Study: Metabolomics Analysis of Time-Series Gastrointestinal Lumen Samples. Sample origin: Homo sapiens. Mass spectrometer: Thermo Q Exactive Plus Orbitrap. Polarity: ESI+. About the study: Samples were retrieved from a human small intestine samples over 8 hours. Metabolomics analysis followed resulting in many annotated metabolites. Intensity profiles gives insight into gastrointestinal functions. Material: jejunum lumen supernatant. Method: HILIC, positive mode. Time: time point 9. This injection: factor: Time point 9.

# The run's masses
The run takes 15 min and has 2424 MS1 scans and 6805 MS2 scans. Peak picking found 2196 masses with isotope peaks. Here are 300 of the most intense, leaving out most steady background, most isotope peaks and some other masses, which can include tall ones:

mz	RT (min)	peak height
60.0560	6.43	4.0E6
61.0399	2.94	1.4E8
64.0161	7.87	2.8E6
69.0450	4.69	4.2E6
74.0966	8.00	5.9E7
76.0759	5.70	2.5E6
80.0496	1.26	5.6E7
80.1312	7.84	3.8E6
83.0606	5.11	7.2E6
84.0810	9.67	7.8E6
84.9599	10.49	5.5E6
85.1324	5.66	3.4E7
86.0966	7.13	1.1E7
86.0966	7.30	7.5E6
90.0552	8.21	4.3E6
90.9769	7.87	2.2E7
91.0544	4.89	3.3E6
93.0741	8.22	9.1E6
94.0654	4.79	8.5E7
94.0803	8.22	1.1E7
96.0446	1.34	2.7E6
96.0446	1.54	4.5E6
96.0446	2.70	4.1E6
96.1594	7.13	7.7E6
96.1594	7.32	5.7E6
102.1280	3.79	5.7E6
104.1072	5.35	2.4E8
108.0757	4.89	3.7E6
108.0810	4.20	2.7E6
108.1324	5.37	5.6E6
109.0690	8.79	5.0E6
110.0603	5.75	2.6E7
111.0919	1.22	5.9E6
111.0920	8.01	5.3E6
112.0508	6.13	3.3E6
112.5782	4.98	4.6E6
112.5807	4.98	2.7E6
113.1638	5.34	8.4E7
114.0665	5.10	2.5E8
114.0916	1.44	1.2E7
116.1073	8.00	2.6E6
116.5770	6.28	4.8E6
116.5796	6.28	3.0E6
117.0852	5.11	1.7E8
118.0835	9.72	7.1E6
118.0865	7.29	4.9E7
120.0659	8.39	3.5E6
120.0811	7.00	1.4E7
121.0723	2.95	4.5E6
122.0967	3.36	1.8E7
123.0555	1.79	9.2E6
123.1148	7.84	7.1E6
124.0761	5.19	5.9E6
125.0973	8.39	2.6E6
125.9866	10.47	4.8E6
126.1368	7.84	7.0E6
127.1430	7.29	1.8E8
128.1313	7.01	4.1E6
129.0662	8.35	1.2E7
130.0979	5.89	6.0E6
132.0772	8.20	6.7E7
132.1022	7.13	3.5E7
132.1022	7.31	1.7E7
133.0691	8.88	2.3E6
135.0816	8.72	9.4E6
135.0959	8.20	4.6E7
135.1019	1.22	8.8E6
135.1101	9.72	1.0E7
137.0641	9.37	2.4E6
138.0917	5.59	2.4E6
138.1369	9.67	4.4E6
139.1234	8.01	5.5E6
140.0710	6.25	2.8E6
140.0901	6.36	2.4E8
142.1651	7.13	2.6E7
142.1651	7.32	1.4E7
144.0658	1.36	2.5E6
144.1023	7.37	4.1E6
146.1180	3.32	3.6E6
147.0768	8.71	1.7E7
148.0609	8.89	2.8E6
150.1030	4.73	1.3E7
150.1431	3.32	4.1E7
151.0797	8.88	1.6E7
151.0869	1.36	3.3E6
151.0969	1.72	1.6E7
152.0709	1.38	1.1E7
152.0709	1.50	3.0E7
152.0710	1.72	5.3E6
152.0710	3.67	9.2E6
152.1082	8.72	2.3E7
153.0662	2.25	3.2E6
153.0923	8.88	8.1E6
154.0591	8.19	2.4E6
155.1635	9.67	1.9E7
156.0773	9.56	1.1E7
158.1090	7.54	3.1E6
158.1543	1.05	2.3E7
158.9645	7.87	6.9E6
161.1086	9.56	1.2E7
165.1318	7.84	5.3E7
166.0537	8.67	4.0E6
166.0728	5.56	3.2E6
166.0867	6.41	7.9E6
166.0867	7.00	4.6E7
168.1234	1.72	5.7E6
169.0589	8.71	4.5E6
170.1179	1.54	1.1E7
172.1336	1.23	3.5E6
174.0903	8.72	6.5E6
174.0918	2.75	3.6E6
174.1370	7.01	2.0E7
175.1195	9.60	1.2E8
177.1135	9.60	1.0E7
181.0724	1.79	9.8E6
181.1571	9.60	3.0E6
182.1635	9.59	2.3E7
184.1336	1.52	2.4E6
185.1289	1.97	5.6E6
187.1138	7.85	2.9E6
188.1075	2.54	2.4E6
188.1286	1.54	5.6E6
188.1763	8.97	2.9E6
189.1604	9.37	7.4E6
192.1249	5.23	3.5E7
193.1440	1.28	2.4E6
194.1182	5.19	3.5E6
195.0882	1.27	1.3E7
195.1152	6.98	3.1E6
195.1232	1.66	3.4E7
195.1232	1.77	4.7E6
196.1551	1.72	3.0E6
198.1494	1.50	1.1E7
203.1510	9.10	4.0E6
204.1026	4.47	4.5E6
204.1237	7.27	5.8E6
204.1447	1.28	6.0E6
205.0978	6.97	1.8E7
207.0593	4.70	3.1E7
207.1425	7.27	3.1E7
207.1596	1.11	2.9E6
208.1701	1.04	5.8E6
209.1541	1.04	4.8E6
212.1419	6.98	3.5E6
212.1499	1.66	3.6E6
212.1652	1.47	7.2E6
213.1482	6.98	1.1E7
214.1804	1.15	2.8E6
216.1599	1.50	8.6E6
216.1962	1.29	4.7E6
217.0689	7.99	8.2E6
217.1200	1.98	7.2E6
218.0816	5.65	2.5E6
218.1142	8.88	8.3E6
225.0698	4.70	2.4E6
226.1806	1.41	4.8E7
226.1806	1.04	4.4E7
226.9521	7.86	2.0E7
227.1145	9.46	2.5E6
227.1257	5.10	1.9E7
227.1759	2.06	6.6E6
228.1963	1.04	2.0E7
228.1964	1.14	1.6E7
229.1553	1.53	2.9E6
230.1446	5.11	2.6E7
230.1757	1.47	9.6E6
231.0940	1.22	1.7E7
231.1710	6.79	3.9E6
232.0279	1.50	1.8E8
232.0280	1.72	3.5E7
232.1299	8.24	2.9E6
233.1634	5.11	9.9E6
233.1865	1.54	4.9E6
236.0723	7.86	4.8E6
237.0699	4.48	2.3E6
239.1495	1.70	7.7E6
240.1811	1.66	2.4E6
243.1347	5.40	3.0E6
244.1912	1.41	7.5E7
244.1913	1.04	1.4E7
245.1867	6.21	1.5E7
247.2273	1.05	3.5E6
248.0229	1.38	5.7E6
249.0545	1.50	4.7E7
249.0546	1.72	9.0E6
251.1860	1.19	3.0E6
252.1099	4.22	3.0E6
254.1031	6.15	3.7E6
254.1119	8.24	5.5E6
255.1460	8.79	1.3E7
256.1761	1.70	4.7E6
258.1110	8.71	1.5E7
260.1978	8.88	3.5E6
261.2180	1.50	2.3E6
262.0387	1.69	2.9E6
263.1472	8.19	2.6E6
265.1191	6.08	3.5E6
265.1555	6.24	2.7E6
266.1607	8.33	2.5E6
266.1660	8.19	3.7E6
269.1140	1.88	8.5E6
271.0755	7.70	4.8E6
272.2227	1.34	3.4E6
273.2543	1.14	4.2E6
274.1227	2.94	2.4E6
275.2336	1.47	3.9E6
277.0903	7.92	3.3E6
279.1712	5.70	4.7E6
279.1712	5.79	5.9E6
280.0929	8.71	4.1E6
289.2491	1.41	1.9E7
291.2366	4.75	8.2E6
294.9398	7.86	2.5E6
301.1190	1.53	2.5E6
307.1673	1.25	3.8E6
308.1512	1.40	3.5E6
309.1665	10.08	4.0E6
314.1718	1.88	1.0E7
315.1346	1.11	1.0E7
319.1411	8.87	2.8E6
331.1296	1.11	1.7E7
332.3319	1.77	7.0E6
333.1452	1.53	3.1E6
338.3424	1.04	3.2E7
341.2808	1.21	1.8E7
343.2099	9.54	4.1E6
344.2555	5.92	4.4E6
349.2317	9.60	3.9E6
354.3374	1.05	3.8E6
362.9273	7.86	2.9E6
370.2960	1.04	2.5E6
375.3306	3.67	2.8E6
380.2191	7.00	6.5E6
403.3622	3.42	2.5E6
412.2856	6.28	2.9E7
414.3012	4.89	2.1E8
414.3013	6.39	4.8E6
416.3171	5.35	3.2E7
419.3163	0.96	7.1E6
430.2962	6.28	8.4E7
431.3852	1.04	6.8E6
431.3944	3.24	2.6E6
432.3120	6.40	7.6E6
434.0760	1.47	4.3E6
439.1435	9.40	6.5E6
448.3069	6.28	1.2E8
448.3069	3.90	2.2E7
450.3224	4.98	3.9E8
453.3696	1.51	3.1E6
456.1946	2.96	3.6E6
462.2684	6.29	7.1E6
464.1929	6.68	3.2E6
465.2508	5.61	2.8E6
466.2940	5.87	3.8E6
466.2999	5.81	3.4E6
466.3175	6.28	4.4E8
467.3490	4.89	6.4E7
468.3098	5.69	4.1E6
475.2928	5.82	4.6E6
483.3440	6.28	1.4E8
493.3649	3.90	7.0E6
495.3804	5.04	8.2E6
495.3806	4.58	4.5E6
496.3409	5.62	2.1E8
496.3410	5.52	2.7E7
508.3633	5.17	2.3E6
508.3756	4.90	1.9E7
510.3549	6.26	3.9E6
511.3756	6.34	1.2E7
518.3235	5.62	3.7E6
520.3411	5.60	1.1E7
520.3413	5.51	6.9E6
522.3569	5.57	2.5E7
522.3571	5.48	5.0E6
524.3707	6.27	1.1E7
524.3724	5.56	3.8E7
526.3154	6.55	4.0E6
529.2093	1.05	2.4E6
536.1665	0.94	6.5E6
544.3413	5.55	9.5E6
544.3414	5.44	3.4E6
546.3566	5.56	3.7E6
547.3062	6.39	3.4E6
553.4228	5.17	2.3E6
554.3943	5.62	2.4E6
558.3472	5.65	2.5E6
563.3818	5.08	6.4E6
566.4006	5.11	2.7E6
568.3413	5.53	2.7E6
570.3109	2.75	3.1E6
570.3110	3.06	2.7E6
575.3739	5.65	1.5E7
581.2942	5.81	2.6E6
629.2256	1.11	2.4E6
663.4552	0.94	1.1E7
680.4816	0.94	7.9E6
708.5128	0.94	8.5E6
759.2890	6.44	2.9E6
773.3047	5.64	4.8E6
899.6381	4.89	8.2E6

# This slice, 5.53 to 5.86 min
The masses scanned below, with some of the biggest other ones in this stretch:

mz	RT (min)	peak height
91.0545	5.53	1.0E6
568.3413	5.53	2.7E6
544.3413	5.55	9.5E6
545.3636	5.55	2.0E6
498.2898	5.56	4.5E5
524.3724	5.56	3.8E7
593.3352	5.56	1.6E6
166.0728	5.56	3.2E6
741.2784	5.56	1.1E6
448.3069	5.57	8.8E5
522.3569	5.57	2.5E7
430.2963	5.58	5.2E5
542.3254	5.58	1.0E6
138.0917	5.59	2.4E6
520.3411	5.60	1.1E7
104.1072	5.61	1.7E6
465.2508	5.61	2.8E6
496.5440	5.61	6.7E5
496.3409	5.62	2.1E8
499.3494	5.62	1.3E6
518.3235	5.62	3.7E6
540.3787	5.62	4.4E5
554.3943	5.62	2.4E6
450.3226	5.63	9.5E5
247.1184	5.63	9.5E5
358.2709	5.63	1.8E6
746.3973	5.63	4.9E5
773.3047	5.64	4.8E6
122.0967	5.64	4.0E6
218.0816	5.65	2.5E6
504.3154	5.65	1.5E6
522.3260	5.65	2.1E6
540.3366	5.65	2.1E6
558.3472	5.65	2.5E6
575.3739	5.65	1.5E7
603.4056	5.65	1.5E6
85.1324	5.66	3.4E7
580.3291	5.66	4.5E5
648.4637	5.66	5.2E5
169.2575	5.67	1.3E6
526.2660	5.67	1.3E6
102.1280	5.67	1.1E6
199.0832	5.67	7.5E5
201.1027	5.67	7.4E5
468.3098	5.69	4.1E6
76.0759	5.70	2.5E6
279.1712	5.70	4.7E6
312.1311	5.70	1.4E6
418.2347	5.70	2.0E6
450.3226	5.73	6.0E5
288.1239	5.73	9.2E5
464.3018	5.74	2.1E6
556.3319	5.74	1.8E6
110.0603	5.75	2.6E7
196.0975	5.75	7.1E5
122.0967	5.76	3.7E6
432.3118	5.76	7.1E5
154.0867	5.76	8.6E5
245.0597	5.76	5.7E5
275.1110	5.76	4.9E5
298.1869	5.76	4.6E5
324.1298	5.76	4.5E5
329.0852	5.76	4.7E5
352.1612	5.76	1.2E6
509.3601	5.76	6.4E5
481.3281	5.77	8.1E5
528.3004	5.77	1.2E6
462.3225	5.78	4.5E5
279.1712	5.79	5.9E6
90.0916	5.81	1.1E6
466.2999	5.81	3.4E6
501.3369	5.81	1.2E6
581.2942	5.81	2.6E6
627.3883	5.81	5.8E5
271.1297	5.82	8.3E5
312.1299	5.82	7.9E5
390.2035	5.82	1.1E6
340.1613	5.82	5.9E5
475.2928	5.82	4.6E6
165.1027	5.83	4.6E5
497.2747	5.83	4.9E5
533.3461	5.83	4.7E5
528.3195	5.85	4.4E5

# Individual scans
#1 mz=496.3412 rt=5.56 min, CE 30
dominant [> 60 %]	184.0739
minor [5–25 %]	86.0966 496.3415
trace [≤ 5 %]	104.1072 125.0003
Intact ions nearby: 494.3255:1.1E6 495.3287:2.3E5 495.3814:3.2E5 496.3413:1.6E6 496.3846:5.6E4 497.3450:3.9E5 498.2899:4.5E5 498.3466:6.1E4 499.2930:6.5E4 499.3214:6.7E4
Lipid: LPC 16:0 (C24H50NO7P, [M+H]+).
Peaks:
  m/z 86.0966 C5H12N+
  m/z 184.0739 C5H15NO4P+
  m/z 496.3415 precursor

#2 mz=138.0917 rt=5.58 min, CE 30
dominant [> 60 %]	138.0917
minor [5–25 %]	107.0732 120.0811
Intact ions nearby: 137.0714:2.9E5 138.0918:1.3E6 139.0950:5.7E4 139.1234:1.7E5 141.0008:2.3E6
C8H12NO+; most likely C8H11NO as [M+H]+. No structure assigned. Class: Pyridines and derivatives.
Peaks:
  m/z 107.0732 C7H9N+•
  m/z 120.0811 C8H10N+ (loss of H2O)
  m/z 138.0917 precursor
Structure candidates for C8H11NO [M+H]+, most likely first:
  0.11 2-(6-methyl-3-pyridinyl)ethanol, Cc1ccc(CCO)cn1
  0.89 other

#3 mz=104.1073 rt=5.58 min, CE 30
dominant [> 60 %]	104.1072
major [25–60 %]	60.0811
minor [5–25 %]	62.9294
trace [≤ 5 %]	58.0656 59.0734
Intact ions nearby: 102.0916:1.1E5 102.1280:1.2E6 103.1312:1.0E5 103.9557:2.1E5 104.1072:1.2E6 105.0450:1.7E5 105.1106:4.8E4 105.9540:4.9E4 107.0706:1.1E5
Ion formula C5H14NO+; adduct and structure open. Class: Organonitrogen compounds. Possibly formed in the source.
Peaks:
  m/z 58.0656 C3H8N+ (loss of C2H6O)
  m/z 60.0811 C3H10N+ (loss of C2H4O)
  m/z 104.1072 precursor

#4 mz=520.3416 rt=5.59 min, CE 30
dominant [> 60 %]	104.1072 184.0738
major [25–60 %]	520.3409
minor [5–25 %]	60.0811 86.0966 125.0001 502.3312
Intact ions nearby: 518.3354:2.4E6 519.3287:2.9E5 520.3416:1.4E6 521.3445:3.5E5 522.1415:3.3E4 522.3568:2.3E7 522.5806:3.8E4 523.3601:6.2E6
Lipid: LPC 18:2 (C26H50NO7P, [M+H]+). The chain is known only by its carbons and double bonds.
Peaks:
  m/z 60.0811 C3H10N+
  m/z 86.0966 C5H12N+
  m/z 104.1072 C5H14NO+
  m/z 125.0001 C2H6O4P+
  m/z 184.0738 C5H15NO4P+
  m/z 502.3312 C26H49NO6P+ (loss of H2O)
  m/z 520.3409 precursor

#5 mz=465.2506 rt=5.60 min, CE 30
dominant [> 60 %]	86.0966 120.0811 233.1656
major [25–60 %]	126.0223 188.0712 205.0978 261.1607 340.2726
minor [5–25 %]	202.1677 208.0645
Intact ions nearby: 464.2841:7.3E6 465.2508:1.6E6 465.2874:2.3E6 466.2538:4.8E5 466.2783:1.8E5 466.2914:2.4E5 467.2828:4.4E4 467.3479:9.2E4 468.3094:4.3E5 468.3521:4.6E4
[M+H]+ of C26H32N4O4; a weak lead is CCC(C)C(N)C(=O)NC(Cc1ccccc1)C(=O)NC(Cc1c[nH]c2ccccc12)C(=O)O or something close to it. The spectrum may be mixed.
Peaks:
  m/z 86.0966 C5H12N+
  m/z 120.0811 C8H10N+
  m/z 188.0712 C11H10NO2+
  m/z 205.0978 C11H13N2O2+
  m/z 208.0645 C13H8N2O+•
  m/z 233.1656 C14H21N2O+
  m/z 261.1607 C15H21N2O2+

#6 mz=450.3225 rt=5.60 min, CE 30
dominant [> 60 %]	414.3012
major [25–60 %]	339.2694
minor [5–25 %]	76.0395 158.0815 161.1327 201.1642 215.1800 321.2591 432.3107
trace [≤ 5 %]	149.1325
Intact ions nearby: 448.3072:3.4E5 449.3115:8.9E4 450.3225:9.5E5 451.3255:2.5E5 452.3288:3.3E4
C26H43NO5, seen as [M+H]+. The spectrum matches Glycoursodeoxycholic acid, CC(CCC(=O)NCC(=O)O)C1CCC2C3C(O)CC4CC(O)CCC4(C)C3CCC12C (MSI level 2). Could also be glycodeoxycholic acid (CC(CCC(=O)NCC(=O)O)C1CCC2C3CCC4CC(O)CCC4(C)C3CC(O)C12C). Class: Lipids and lipid-like molecules / Steroids and steroid derivatives.
Peaks:
  m/z 76.0395 C2H6NO2+
  m/z 149.1325 C11H17+
  m/z 158.0815 C7H12NO3+
  m/z 161.1327 C12H17+
  m/z 201.1642 C15H21+
  m/z 215.1800 C16H23+
  m/z 321.2591 C24H33+
  m/z 339.2694 C24H35O+
  m/z 414.3012 C26H40NO3+ (loss of 2 H2O)
  m/z 432.3107 C26H42NO4+ (loss of H2O)

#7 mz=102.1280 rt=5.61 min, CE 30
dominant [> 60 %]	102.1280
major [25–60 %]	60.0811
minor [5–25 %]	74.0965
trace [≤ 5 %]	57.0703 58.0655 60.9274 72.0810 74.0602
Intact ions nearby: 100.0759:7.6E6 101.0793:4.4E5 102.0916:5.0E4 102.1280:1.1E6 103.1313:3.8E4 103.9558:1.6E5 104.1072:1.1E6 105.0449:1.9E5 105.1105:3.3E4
Ion formula C6H16N+; adduct and structure open. Class: Organonitrogen compounds.
Peaks:
  m/z 58.0655 C3H8N+ (loss of C3H8)
  m/z 60.0811 C3H10N+ (loss of C3H6)
  m/z 74.0965 C4H12N+ (loss of C2H4)
  m/z 102.1280 precursor

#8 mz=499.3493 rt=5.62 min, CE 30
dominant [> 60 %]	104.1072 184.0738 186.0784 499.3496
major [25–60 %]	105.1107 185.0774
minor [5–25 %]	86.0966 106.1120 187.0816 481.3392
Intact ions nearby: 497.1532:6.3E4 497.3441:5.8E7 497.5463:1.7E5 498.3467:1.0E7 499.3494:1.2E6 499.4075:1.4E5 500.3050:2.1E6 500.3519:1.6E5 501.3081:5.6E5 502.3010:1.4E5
Precursor loses H2O to 481.3392. Small ions: 104.1072 C5H14NO+, 86.0966 C5H12N+. Possible markers: 104.1072 (choline).

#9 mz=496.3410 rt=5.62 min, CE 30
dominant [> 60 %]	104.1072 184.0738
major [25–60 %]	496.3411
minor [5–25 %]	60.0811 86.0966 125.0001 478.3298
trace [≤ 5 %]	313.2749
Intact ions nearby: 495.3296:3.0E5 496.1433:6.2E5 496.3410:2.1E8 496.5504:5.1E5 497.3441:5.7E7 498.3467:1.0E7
lysophosphatidylcholine; LPC 16:0; C24H50NO7P; [M+H]+.
Peaks:
  m/z 60.0811 C3H10N+
  m/z 86.0966 C5H12N+
  m/z 104.1072 C5H14NO+
  m/z 125.0001 C2H6O4P+
  m/z 184.0738 C5H15NO4P+
  m/z 478.3298 C24H49NO6P+ (loss of H2O)
  m/z 496.3411 precursor

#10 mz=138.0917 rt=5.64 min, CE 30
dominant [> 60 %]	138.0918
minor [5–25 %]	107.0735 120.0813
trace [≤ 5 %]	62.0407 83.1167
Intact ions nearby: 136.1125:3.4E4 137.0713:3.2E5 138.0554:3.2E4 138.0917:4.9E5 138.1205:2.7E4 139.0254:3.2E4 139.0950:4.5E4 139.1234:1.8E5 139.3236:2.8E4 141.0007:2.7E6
Ion formula C8H12NO+; adduct and structure open.
Peaks:
  m/z 107.0735 C7H9N+•
  m/z 120.0813 C8H10N+ (loss of H2O)
  m/z 138.0918 precursor
Structure candidates for C8H11NO [M+H]+, most likely first:
  0.12 [5-[(Z)-prop-1-enyl]-3H-pyrrol-2-yl]methanol, CC=CC1=CCC(CO)=N1
  0.07 [3-(hydroxymethyl)phenyl]-methanidylazanium, [CH2-][NH2+]c1cccc(CO)c1
  0.07 Phenylethanolamine, NCC(O)c1ccccc1
  0.74 other

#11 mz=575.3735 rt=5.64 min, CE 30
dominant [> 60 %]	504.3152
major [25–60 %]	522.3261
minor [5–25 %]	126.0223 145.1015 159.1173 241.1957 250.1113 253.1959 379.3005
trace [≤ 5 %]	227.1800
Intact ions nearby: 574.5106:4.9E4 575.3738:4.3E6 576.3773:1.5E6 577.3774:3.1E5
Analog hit: trihydroxycholestanoic acid | CC(CCCC(C)C1CCC2C3C(O)CC4CC(O)CCC4(C)C3CC(O)C12C)C(=O)O | [M+NH4]+ | delta +107.0041 | +C2H5NO2S. (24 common, 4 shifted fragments) So [M+NH4]+ of C29H51NO7S. Most simply taurine added as an amide, position undetermined. The link is tentative.
Peaks:
  m/z 145.1015 C11H13+
  m/z 159.1173 C12H15+
  m/z 227.1800 C17H23+
  m/z 241.1957 C18H25+
  m/z 253.1959 C19H25+
  m/z 504.3152 C29H46NO4S+
  m/z 522.3261 C29H48NO5S+ (loss of 2 H2O + NH3)

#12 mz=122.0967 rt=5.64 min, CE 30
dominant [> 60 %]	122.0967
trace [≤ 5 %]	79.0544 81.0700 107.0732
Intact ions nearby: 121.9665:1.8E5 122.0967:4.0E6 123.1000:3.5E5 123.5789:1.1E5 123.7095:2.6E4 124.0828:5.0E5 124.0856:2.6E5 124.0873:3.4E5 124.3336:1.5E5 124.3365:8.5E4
Ion formula C8H12N+; adduct and structure open.
Peaks:
  m/z 79.0544 C6H7+ (loss of C2H5N)
  m/z 81.0700 C6H9+ (loss of C2H3N)
  m/z 107.0732 C7H9N+•
  m/z 122.0967 precursor

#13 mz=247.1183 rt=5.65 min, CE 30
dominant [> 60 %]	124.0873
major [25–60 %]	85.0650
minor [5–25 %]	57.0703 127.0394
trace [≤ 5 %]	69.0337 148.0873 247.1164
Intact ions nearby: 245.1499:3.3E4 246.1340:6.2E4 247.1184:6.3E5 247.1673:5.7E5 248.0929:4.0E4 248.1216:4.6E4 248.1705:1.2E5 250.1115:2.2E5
Ion formula C11H19O6+; adduct and structure open. This scan alone may not settle the call.

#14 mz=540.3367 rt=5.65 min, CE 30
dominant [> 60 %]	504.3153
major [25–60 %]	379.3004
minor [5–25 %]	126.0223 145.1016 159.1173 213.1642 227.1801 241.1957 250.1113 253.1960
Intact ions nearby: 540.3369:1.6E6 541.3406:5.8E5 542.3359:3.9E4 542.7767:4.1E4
Appears at about the same time as scan 11, and together they fit one molecule, C29H51NO7S, as [M+NH4]+ there and [M+H-H2O]+ here. The ion is then C29H50NO6S+.
Peaks:
  m/z 126.0223 C2H8NO3S+
  m/z 145.1016 C11H13+
  m/z 159.1173 C12H15+
  m/z 213.1642 C16H21+
  m/z 241.1957 C18H25+
  m/z 379.3004 C27H39O+
  m/z 504.3153 C29H46NO4S+ (loss of 2 H2O)

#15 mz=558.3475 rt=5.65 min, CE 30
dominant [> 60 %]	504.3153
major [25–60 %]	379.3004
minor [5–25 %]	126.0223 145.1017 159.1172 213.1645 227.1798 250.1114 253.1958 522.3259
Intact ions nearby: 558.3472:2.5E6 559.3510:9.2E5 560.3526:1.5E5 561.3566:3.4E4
Appears at about the same time as scan 11, and together they fit one molecule, C29H51NO7S, as [M+NH4]+ there and [M+H]+ here. That would make the ion C29H52NO7S+.
Peaks:
  m/z 126.0223 C2H8NO3S+
  m/z 145.1017 C11H13+
  m/z 159.1172 C12H15+
  m/z 213.1645 C16H21+
  m/z 227.1798 C17H23+
  m/z 250.1114 C10H20NO4S+
  m/z 253.1958 C19H25+
  m/z 379.3004 C27H39O+
  m/z 504.3153 C29H46NO4S+ (loss of 3 H2O)
  m/z 522.3259 C29H48NO5S+ (loss of 2 H2O)

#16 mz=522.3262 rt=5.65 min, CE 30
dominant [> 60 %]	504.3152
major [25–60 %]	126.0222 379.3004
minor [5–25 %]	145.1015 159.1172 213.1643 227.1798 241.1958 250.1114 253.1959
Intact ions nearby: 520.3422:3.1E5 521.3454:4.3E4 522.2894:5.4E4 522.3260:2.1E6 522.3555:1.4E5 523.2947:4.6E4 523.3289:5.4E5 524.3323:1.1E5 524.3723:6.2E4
Elutes with scan 11, and the two masses fit one molecule, C29H51NO7S, as [M+NH4]+ there and [M+H-2H2O]+ here. The ion is then C29H48NO5S+.
Peaks:
  m/z 126.0222 C2H8NO3S+
  m/z 145.1015 C11H13+
  m/z 159.1172 C12H15+
  m/z 213.1643 C16H21+
  m/z 227.1798 C17H23+
  m/z 241.1958 C18H25+
  m/z 250.1114 C10H20NO4S+
  m/z 253.1959 C19H25+
  m/z 379.3004 C27H39O+
  m/z 504.3152 C29H46NO4S+ (loss of H2O)

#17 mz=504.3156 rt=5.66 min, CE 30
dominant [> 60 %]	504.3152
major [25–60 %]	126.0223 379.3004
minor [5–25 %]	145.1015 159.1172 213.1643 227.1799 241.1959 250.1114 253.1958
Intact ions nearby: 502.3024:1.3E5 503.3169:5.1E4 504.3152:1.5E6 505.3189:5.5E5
Comes out with scan 11, which has this ion among its fragments, so it may be a piece broken off in the ion source. Without that clue: Ion formula C29H46NO4S+; adduct and structure open. Another ion of the same compound would help confirm this.
Peaks:
  m/z 126.0223 C2H8NO3S+
  m/z 145.1015 C11H13+
  m/z 159.1172 C12H15+
  m/z 213.1643 C16H21+
  m/z 227.1799 C17H23+
  m/z 241.1959 C18H25+
  m/z 250.1114 C10H20NO4S+
  m/z 253.1958 C19H25+
  m/z 379.3004 C27H39O+
  m/z 504.3152 precursor

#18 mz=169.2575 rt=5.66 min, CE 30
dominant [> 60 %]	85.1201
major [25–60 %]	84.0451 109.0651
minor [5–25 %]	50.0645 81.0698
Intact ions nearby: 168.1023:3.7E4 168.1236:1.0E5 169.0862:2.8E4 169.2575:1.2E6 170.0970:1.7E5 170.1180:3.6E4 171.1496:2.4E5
No annotation.

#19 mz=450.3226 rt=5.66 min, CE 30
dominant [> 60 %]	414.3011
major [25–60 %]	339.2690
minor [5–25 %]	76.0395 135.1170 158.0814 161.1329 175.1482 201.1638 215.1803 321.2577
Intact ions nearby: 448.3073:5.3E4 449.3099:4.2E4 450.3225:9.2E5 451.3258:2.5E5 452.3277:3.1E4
Glycoursodeoxycholic acid, CC(CCC(=O)NCC(=O)O)C1CCC2C3C(O)CC4CC(O)CCC4(C)C3CCC12C or a close isomer (C26H43NO5, [M+H]+). Class: Steroids and steroid derivatives.
Peaks:
  m/z 76.0395 C2H6NO2+
  m/z 135.1170 C10H15+
  m/z 158.0814 C7H12NO3+
  m/z 161.1329 C12H17+
  m/z 175.1482 C13H19+
  m/z 201.1638 C15H21+
  m/z 215.1803 C16H23+
  m/z 321.2577 C24H33+
  m/z 339.2690 C24H35O+
  m/z 414.3011 C26H40NO3+ (loss of 2 H2O)

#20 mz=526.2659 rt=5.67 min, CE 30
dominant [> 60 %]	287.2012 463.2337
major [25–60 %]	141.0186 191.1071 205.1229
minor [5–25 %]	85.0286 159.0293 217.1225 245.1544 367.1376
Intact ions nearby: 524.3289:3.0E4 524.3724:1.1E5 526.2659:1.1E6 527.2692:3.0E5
C26H40NO10+; most likely C26H36O10 as [M+NH4]+. No structure assigned. Class: Prenol lipids.
Peaks:
  m/z 85.0286 C4H5O2+
  m/z 141.0186 C6H5O4+
  m/z 159.0293 C6H7O5+
  m/z 191.1071 C12H15O2+
  m/z 205.1229 C13H17O2+
  m/z 217.1225 C14H17O2+
  m/z 245.1544 C16H21O2+
  m/z 287.2012 C19H27O2+
  m/z 463.2337 C25H35O8+ (loss of CH5NO2)

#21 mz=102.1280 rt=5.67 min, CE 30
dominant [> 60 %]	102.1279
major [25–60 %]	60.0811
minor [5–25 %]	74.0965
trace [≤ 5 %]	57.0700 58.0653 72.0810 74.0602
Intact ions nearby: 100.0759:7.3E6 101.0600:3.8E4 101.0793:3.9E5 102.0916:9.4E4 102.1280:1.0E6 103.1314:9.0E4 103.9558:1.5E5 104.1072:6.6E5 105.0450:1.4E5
Ion formula C6H16N+; adduct and structure open. Class: Organonitrogen compounds.
Peaks:
  m/z 58.0653 C3H8N+ (loss of C3H8)
  m/z 60.0811 C3H10N+ (loss of C3H6)
  m/z 74.0965 C4H12N+ (loss of C2H4)
  m/z 102.1279 precursor

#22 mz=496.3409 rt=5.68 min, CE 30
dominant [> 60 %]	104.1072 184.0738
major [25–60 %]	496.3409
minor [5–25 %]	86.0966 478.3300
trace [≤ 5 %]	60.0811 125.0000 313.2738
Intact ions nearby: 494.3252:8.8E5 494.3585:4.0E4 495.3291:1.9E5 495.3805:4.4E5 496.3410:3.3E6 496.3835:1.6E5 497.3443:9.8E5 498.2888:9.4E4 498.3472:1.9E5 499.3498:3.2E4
[M+H]+ of LPC 16:0, C24H50NO7P (rule-based lipid annotation).
Peaks:
  m/z 60.0811 C3H10N+
  m/z 86.0966 C5H12N+
  m/z 104.1072 C5H14NO+
  m/z 125.0000 C2H6O4P+
  m/z 184.0738 C5H15NO4P+
  m/z 478.3300 C24H49NO6P+ (loss of H2O)
  m/z 496.3409 precursor

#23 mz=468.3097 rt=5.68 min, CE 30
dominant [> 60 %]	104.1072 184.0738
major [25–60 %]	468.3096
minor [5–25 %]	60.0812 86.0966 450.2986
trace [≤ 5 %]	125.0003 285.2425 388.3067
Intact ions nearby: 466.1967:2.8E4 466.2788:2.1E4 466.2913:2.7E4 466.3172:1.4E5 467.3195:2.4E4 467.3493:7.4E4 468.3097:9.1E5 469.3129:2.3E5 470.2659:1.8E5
lysophosphatidylcholine; LPC 14:0; C22H46NO7P; [M+H]+.
Peaks:
  m/z 60.0812 C3H10N+
  m/z 86.0966 C5H12N+
  m/z 104.1072 C5H14NO+
  m/z 125.0003 C2H6O4P+
  m/z 184.0738 C5H15NO4P+
  m/z 450.2986 C22H45NO6P+ (loss of H2O)
  m/z 468.3096 precursor

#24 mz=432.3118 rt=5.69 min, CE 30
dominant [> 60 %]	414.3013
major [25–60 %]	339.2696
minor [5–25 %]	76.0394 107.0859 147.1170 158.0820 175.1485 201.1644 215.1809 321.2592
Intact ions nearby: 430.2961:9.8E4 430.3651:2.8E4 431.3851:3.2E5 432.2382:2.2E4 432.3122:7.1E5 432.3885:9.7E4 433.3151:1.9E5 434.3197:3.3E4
Ion formula C26H42NO4+; adduct and structure open. Class: Steroids and steroid derivatives.
Peaks:
  m/z 76.0394 C2H6NO2+
  m/z 107.0859 C8H11+
  m/z 147.1170 C11H15+
  m/z 158.0820 C7H12NO3+
  m/z 175.1485 C13H19+
  m/z 201.1644 C15H21+
  m/z 215.1809 C16H23+
  m/z 321.2592 C24H33+
  m/z 339.2696 C24H35O+ (loss of C2H7NO3)
  m/z 414.3013 C26H40NO3+ (loss of H2O)

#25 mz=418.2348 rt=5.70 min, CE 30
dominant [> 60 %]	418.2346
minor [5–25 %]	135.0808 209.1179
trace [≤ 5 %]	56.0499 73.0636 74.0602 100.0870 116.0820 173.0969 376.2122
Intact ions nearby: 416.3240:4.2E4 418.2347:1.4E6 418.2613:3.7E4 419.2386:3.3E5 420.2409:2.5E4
Tentative composition C22H32N3O5+.
Peaks:
  m/z 56.0499 C3H6N+
  m/z 74.0602 C3H8NO+
  m/z 100.0870 C4H10N3+
  m/z 116.0820 C4H10N3O+
  m/z 135.0808 C9H11O+
  m/z 173.0969 C12H13O+
  m/z 209.1179 C12H17O3+
  m/z 376.2122 C21H30NO5+ (loss of CH2N2)
  m/z 418.2346 precursor

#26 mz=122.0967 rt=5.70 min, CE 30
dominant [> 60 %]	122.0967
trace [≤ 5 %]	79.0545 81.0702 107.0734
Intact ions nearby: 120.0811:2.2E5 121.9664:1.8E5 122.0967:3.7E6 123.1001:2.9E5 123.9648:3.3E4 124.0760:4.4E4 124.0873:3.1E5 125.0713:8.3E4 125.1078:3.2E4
Ion formula C8H12N+; adduct and structure open.
Peaks:
  m/z 79.0545 C6H7+ (loss of C2H5N)
  m/z 81.0702 C6H9+ (loss of C2H3N)
  m/z 107.0734 C7H9N+•
  m/z 122.0967 precursor

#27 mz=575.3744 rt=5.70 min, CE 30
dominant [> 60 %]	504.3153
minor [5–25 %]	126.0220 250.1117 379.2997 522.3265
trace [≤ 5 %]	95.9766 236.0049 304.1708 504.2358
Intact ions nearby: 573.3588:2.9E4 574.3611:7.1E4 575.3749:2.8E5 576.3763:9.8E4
C29H55N2O7S+; most likely C29H51NO7S as [M+NH4]+. No structure assigned.
Peaks:
  m/z 126.0220 C2H8NO3S+
  m/z 250.1117 C10H20NO4S+
  m/z 304.1708 C21H22NO+
  m/z 504.3153 C29H46NO4S+
  m/z 522.3265 C29H48NO5S+ (loss of 2 H2O + NH3)
Structure candidates for C29H51NO7S [M+NH4]+, most likely first:
  0.48 CC(CCCC(C)C1CCC2C3C(O)CC4CC(O)CCC4(C)C3CC(O)C12C)C(=O)NCCS(=O)(=O)O
  0.04 CC(CCCC(C)C1CCC2C3C(O)CC4CC(O)CC(O)C4(C)C3CCC12C)C(=O)NCCS(=O)(=O)O
  0.48 other

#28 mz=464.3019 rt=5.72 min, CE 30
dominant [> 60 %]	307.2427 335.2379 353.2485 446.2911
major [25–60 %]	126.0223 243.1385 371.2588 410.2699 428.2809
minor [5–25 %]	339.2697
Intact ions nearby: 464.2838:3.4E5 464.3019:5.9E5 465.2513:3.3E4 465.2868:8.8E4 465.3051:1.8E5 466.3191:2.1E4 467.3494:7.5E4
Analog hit: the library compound | CC(CCC(=O)OCCN)C1CCC2C3C(O)CC4CC(O)CCC4(C)C3CC(=O)C12C | [M+H]+ | delta +13.9793 | +O -H2. 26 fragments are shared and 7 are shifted. Likely C26H41NO6, observed as [M+H]+. Suggests CH2 oxidized to a carbonyl. The link is tentative.
Peaks:
  m/z 243.1385 C16H19O2+
  m/z 307.2427 C23H31+
  m/z 335.2379 C24H31O+
  m/z 353.2485 C24H33O2+
  m/z 371.2588 C24H35O3+ (loss of C2H7NO3)
  m/z 410.2699 C26H36NO3+ (loss of 3 H2O)
  m/z 428.2809 C26H38NO4+ (loss of 2 H2O)
  m/z 446.2911 C26H40NO5+ (loss of H2O)

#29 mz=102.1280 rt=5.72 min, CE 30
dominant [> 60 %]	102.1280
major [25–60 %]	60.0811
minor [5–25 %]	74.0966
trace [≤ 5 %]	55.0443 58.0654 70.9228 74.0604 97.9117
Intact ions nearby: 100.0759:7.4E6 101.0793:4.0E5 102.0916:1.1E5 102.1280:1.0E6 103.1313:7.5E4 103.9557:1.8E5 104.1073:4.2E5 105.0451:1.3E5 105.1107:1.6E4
Ion formula C6H16N+; adduct and structure open. Class: Organonitrogen compounds.
Peaks:
  m/z 58.0654 C3H8N+ (loss of C3H8)
  m/z 60.0811 C3H10N+ (loss of C3H6)
  m/z 74.0966 C4H12N+ (loss of C2H4)
  m/z 102.1280 precursor

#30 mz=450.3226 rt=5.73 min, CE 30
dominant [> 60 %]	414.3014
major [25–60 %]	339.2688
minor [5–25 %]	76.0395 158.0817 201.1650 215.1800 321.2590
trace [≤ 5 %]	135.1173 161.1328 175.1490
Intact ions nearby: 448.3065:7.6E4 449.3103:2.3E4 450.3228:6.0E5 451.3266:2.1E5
[M+H]+, C26H43NO5, C12C(O)CC3CC(O)CCC3(C)C1CCC1(C)C(C(C)CCC(=O)NCC(=O)O)CCC21, Glycoursodeoxycholic acid [level 2] Ambiguous: glycodeoxycholic acid (CC(CCC(=O)NCC(=O)O)C1CCC2C3CCC4CC(O)CCC4(C)C3CC(O)C12C) fits too. Compound class: Lipids and lipid-like molecules > Steroids and steroid derivatives.
Peaks:
  m/z 76.0395 C2H6NO2+
  m/z 158.0817 C7H12NO3+
  m/z 161.1328 C12H17+
  m/z 175.1490 C13H19+
  m/z 201.1650 C15H21+
  m/z 215.1800 C16H23+
  m/z 321.2590 C24H33+
  m/z 339.2688 C24H35O+
  m/z 414.3014 C26H40NO3+ (loss of 2 H2O)

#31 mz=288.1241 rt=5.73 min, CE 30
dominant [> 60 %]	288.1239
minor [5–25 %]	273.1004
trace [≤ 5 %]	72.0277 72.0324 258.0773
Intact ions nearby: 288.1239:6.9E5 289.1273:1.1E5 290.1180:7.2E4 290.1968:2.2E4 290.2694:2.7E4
C16H18NO4+; most likely C16H17NO4 as [M+H]+. No structure assigned.
Peaks:
  m/z 258.0773 C14H12NO4+ (loss of C2H6)
  m/z 273.1004 C15H15NO4+•
  m/z 288.1239 precursor
Structure candidates for C16H17NO4 [M+H]+, most likely first:
  0.10 7,8-dimethoxy-2,2-dimethyl-6H-pyrano[3,2-c]quinolin-5-one, COc1ccc2c3c(c(=O)[nH]c2c1OC)C=CC(C)(C)O3
  0.10 1,2,5,8-tetramethoxy-9H-carbazole, COc1ccc2c([nH]c3c(OC)ccc(OC)c32)c1OC
  0.09 1,2,7,8-tetramethoxy-9H-carbazole, COc1ccc2c([nH]c3c(OC)c(OC)ccc32)c1OC
  0.06 1,2,4,8-tetramethoxy-9H-carbazole, COc1cc(OC)c2c([nH]c3c(OC)cccc32)c1OC
  0.65 other

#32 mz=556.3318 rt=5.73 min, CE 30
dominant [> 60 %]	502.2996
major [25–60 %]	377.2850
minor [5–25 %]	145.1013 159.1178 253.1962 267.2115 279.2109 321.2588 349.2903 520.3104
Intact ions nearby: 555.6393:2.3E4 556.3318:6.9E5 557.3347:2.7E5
C29H50NO7S+; most likely C29H49NO7S as [M+H]+. No structure assigned. Class: Steroids and steroid derivatives.
Peaks:
  m/z 145.1013 C11H13+
  m/z 159.1178 C12H15+
  m/z 253.1962 C19H25+
  m/z 267.2115 C20H27+
  m/z 279.2109 C21H27+
  m/z 349.2903 C26H37+
  m/z 377.2850 C27H37O+
  m/z 502.2996 C29H44NO4S+ (loss of 3 H2O)
  m/z 520.3104 C29H46NO5S+ (loss of 2 H2O)

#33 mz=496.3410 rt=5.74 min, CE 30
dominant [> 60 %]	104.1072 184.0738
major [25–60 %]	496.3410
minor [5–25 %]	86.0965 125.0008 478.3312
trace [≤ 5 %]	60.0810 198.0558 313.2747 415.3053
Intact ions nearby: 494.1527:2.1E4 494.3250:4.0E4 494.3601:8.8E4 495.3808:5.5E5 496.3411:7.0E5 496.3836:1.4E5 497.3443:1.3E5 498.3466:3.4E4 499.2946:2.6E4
LPC 16:0, C24H50NO7P, [M+H]+; lysophosphatidylcholine by its class-specific fragments.
Peaks:
  m/z 60.0810 C3H10N+
  m/z 86.0965 C5H12N+
  m/z 104.1072 C5H14NO+
  m/z 125.0008 C2H6O4P+
  m/z 184.0738 C5H15NO4P+
  m/z 478.3312 C24H49NO6P+ (loss of H2O)
  m/z 496.3410 precursor

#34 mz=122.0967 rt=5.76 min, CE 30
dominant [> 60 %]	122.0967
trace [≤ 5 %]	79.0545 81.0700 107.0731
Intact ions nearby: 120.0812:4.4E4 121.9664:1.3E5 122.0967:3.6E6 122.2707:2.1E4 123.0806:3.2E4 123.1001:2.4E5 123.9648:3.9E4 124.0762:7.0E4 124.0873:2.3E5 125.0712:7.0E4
Ion formula C8H12N+; adduct and structure open.
Peaks:
  m/z 79.0545 C6H7+ (loss of C2H5N)
  m/z 81.0700 C6H9+ (loss of C2H3N)
  m/z 107.0731 C7H9N+•
  m/z 122.0967 precursor

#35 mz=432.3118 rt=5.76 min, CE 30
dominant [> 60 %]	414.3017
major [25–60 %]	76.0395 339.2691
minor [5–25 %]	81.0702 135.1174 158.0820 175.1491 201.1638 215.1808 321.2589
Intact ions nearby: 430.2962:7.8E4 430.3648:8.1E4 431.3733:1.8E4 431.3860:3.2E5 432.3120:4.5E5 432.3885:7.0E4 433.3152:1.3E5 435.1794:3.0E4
Ion formula C26H42NO4+; adduct and structure open. Class: Steroids and steroid derivatives.
Peaks:
  m/z 76.0395 C2H6NO2+
  m/z 81.0702 C6H9+
  m/z 135.1174 C10H15+
  m/z 158.0820 C7H12NO3+
  m/z 175.1491 C13H19+
  m/z 201.1638 C15H21+
  m/z 215.1808 C16H23+
  m/z 321.2589 C24H33+
  m/z 339.2691 C24H35O+ (loss of C2H7NO3)
  m/z 414.3017 C26H40NO3+ (loss of H2O)

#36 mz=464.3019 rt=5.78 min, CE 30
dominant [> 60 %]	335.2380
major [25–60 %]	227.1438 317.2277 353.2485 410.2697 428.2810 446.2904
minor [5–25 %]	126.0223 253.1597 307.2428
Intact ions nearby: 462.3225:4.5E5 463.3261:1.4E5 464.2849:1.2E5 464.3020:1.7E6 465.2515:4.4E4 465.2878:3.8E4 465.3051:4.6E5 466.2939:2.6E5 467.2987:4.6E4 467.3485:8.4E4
Ion formula C26H42NO6+; adduct and structure open. Class: Steroids and steroid derivatives.
Peaks:
  m/z 227.1438 C16H19O+
  m/z 253.1597 C18H21O+
  m/z 307.2428 C23H31+
  m/z 317.2277 C24H29+
  m/z 335.2380 C24H31O+
  m/z 353.2485 C24H33O2+
  m/z 410.2697 C26H36NO3+ (loss of 3 H2O)
  m/z 428.2810 C26H38NO4+ (loss of 2 H2O)
  m/z 446.2904 C26H40NO5+ (loss of H2O)

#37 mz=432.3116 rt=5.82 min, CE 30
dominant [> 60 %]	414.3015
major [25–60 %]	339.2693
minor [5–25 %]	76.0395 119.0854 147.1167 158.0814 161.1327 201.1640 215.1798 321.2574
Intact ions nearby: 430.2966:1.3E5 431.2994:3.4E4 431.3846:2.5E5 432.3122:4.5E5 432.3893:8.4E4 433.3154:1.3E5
C26H43NO5, seen as [M+H-H2O]+. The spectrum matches Glycoursodeoxycholic acid, CC(CCC(=O)NCC(=O)O)C1CCC2C3C(O)CC4CC(O)CCC4(C)C3CCC12C (MSI level 2). Belongs to Lipids and lipid-like molecules / Steroids and steroid derivatives.
Peaks:
  m/z 76.0395 C2H6NO2+
  m/z 119.0854 C9H11+
  m/z 147.1167 C11H15+
  m/z 158.0814 C7H12NO3+ (*C(C)CCC(=O)NCC(=O)O)
  m/z 161.1327 C12H17+
  m/z 201.1640 C15H21+
  m/z 215.1798 C16H23+
  m/z 339.2693 C24H35O+ (loss of C2H7NO3)
  m/z 414.3015 C26H40NO3+ (loss of H2O)

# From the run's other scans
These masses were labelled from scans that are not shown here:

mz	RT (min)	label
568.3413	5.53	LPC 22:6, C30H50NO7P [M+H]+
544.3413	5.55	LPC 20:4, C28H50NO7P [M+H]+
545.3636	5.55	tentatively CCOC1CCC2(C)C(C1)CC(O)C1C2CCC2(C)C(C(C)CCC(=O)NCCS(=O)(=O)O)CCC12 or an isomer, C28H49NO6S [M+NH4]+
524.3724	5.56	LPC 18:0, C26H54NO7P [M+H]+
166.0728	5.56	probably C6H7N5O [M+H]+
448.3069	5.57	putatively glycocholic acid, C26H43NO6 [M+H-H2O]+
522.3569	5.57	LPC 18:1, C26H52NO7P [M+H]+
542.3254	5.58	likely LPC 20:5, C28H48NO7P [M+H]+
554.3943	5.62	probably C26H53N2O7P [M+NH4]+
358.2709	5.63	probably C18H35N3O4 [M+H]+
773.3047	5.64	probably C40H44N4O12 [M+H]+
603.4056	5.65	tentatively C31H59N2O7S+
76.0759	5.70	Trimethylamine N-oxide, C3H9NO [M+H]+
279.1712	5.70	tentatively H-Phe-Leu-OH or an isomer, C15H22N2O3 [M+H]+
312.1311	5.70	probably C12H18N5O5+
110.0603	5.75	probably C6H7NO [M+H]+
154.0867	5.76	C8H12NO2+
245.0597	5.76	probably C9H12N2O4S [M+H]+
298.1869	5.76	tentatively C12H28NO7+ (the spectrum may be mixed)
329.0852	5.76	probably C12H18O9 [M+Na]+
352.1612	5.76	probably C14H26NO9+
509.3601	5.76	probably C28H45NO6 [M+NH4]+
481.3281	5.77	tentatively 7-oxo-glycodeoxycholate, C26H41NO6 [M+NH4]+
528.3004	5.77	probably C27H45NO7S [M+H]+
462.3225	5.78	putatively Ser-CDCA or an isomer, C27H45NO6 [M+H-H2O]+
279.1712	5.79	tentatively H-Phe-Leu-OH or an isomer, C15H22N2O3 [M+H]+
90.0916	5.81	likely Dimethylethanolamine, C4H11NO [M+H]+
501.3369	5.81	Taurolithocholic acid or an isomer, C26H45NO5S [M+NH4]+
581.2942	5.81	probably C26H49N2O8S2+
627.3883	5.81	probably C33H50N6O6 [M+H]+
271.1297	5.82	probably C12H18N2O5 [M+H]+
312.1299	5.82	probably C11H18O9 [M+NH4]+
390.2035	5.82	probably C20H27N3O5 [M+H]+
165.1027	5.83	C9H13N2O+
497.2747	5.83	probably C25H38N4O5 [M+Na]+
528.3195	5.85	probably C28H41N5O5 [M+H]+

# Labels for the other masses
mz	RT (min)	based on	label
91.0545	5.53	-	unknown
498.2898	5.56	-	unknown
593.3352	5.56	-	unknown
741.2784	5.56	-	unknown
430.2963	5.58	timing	probably [M+H-2H2O]+ of the molecule that gives 448.3069 (putatively glycocholic acid)
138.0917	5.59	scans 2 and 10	probably C8H11NO [M+H]+
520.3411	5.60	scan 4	LPC 18:2, C26H50NO7P [M+H]+
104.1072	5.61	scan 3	C5H14NO+
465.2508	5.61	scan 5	tentatively CCC(C)C(N)C(=O)NC(Cc1ccccc1)C(=O)NC(Cc1c[nH]c2ccccc12)C(=O)O or an isomer, C26H32N4O4 [M+H]+ (the spectrum may be mixed)
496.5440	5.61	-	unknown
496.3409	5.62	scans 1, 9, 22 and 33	LPC 16:0, C24H50NO7P [M+H]+
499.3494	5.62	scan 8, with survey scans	probably an isotope peak of 496.3409
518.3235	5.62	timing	probably [M+Na]+ of the molecule that gives 496.3409 (LPC 16:0)
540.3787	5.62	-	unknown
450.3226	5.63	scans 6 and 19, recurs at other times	putatively Glycoursodeoxycholic acid or an isomer, C26H43NO5 [M+H]+ (perhaps background, or a peak's tail)
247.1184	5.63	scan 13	probably C11H19O6+
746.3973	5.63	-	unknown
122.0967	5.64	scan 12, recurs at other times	C8H12N+ (perhaps background, or a peak's tail)
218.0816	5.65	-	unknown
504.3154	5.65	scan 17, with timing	C29H46NO4S+, probably an in-source fragment of the molecule that gives 575.3739 (C29H51NO7S)
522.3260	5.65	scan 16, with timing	probably [M+H-2H2O]+ of the molecule that gives 575.3739 (C29H51NO7S)
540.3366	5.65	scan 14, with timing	probably [M+H-H2O]+ of the molecule that gives 575.3739 (C29H51NO7S)
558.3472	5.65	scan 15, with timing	probably [M+H]+ of the molecule that gives 575.3739 (C29H51NO7S)
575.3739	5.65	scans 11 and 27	probably C29H51NO7S [M+NH4]+
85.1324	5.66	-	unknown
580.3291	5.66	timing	probably [M+Na]+ of the molecule that gives 575.3739 (C29H51NO7S)
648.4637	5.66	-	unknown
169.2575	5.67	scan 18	unknown
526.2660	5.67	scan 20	probably C26H36O10 [M+NH4]+
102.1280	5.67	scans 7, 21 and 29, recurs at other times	C6H16N+ (perhaps background, or a peak's tail)
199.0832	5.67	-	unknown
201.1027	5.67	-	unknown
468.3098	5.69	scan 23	LPC 14:0, C22H46NO7P [M+H]+
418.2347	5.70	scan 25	tentatively C22H32N3O5+
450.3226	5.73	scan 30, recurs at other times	putatively Glycoursodeoxycholic acid or an isomer, C26H43NO5 [M+H]+ (perhaps background, or a peak's tail)
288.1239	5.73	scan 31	probably C16H17NO4 [M+H]+
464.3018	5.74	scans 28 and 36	probably C26H41NO6 [M+H]+
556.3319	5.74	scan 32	probably C29H49NO7S [M+H]+
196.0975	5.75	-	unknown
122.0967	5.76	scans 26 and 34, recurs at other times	C8H12N+ (perhaps background, or a peak's tail)
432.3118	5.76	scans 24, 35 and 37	putatively Glycoursodeoxycholic acid, C26H43NO5 [M+H-H2O]+
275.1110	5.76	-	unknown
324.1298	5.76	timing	probably [M+NH4]+ of the molecule that gives 329.0852 (C12H18O9)
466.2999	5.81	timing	probably [M+H-H2O]+ of the molecule that gives 501.3369 (Taurolithocholic acid or an isomer)
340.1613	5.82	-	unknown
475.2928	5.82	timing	probably [M+H]+ of the molecule that gives 497.2747 (C25H38N4O5)
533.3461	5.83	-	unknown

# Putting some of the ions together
- At 5.57 min, 2 masses probably come from one molecule, putatively glycocholic acid (C26H43NO6): 448.3069 [M+H-H2O]+ and 430.2963 [M+H-2H2O]+.
- At 5.62 min, 2 masses probably come from one molecule, LPC 16:0 (C24H50NO7P): 496.3409 [M+H]+ and 518.3235 [M+Na]+.
- At 5.65 min, 6 masses probably come from one molecule, C29H51NO7S: 575.3739 [M+NH4]+, 558.3472 [M+H]+, 580.3291 [M+Na]+, 540.3366 [M+H-H2O]+, 522.3260 [M+H-2H2O]+ and 504.3154 fragment.
- At 5.76 min, 2 masses probably come from one molecule, C12H18O9: 329.0852 [M+Na]+ and 324.1298 [M+NH4]+.
- At 5.81 min, 2 masses probably come from one molecule, Taurolithocholic acid or an isomer (C26H45NO5S): 501.3369 [M+NH4]+ and 466.2999 [M+H-H2O]+.
- At 5.83 min, 2 masses probably come from one molecule, C25H38N4O5: 497.2747 [M+Na]+ and 475.2928 [M+H]+.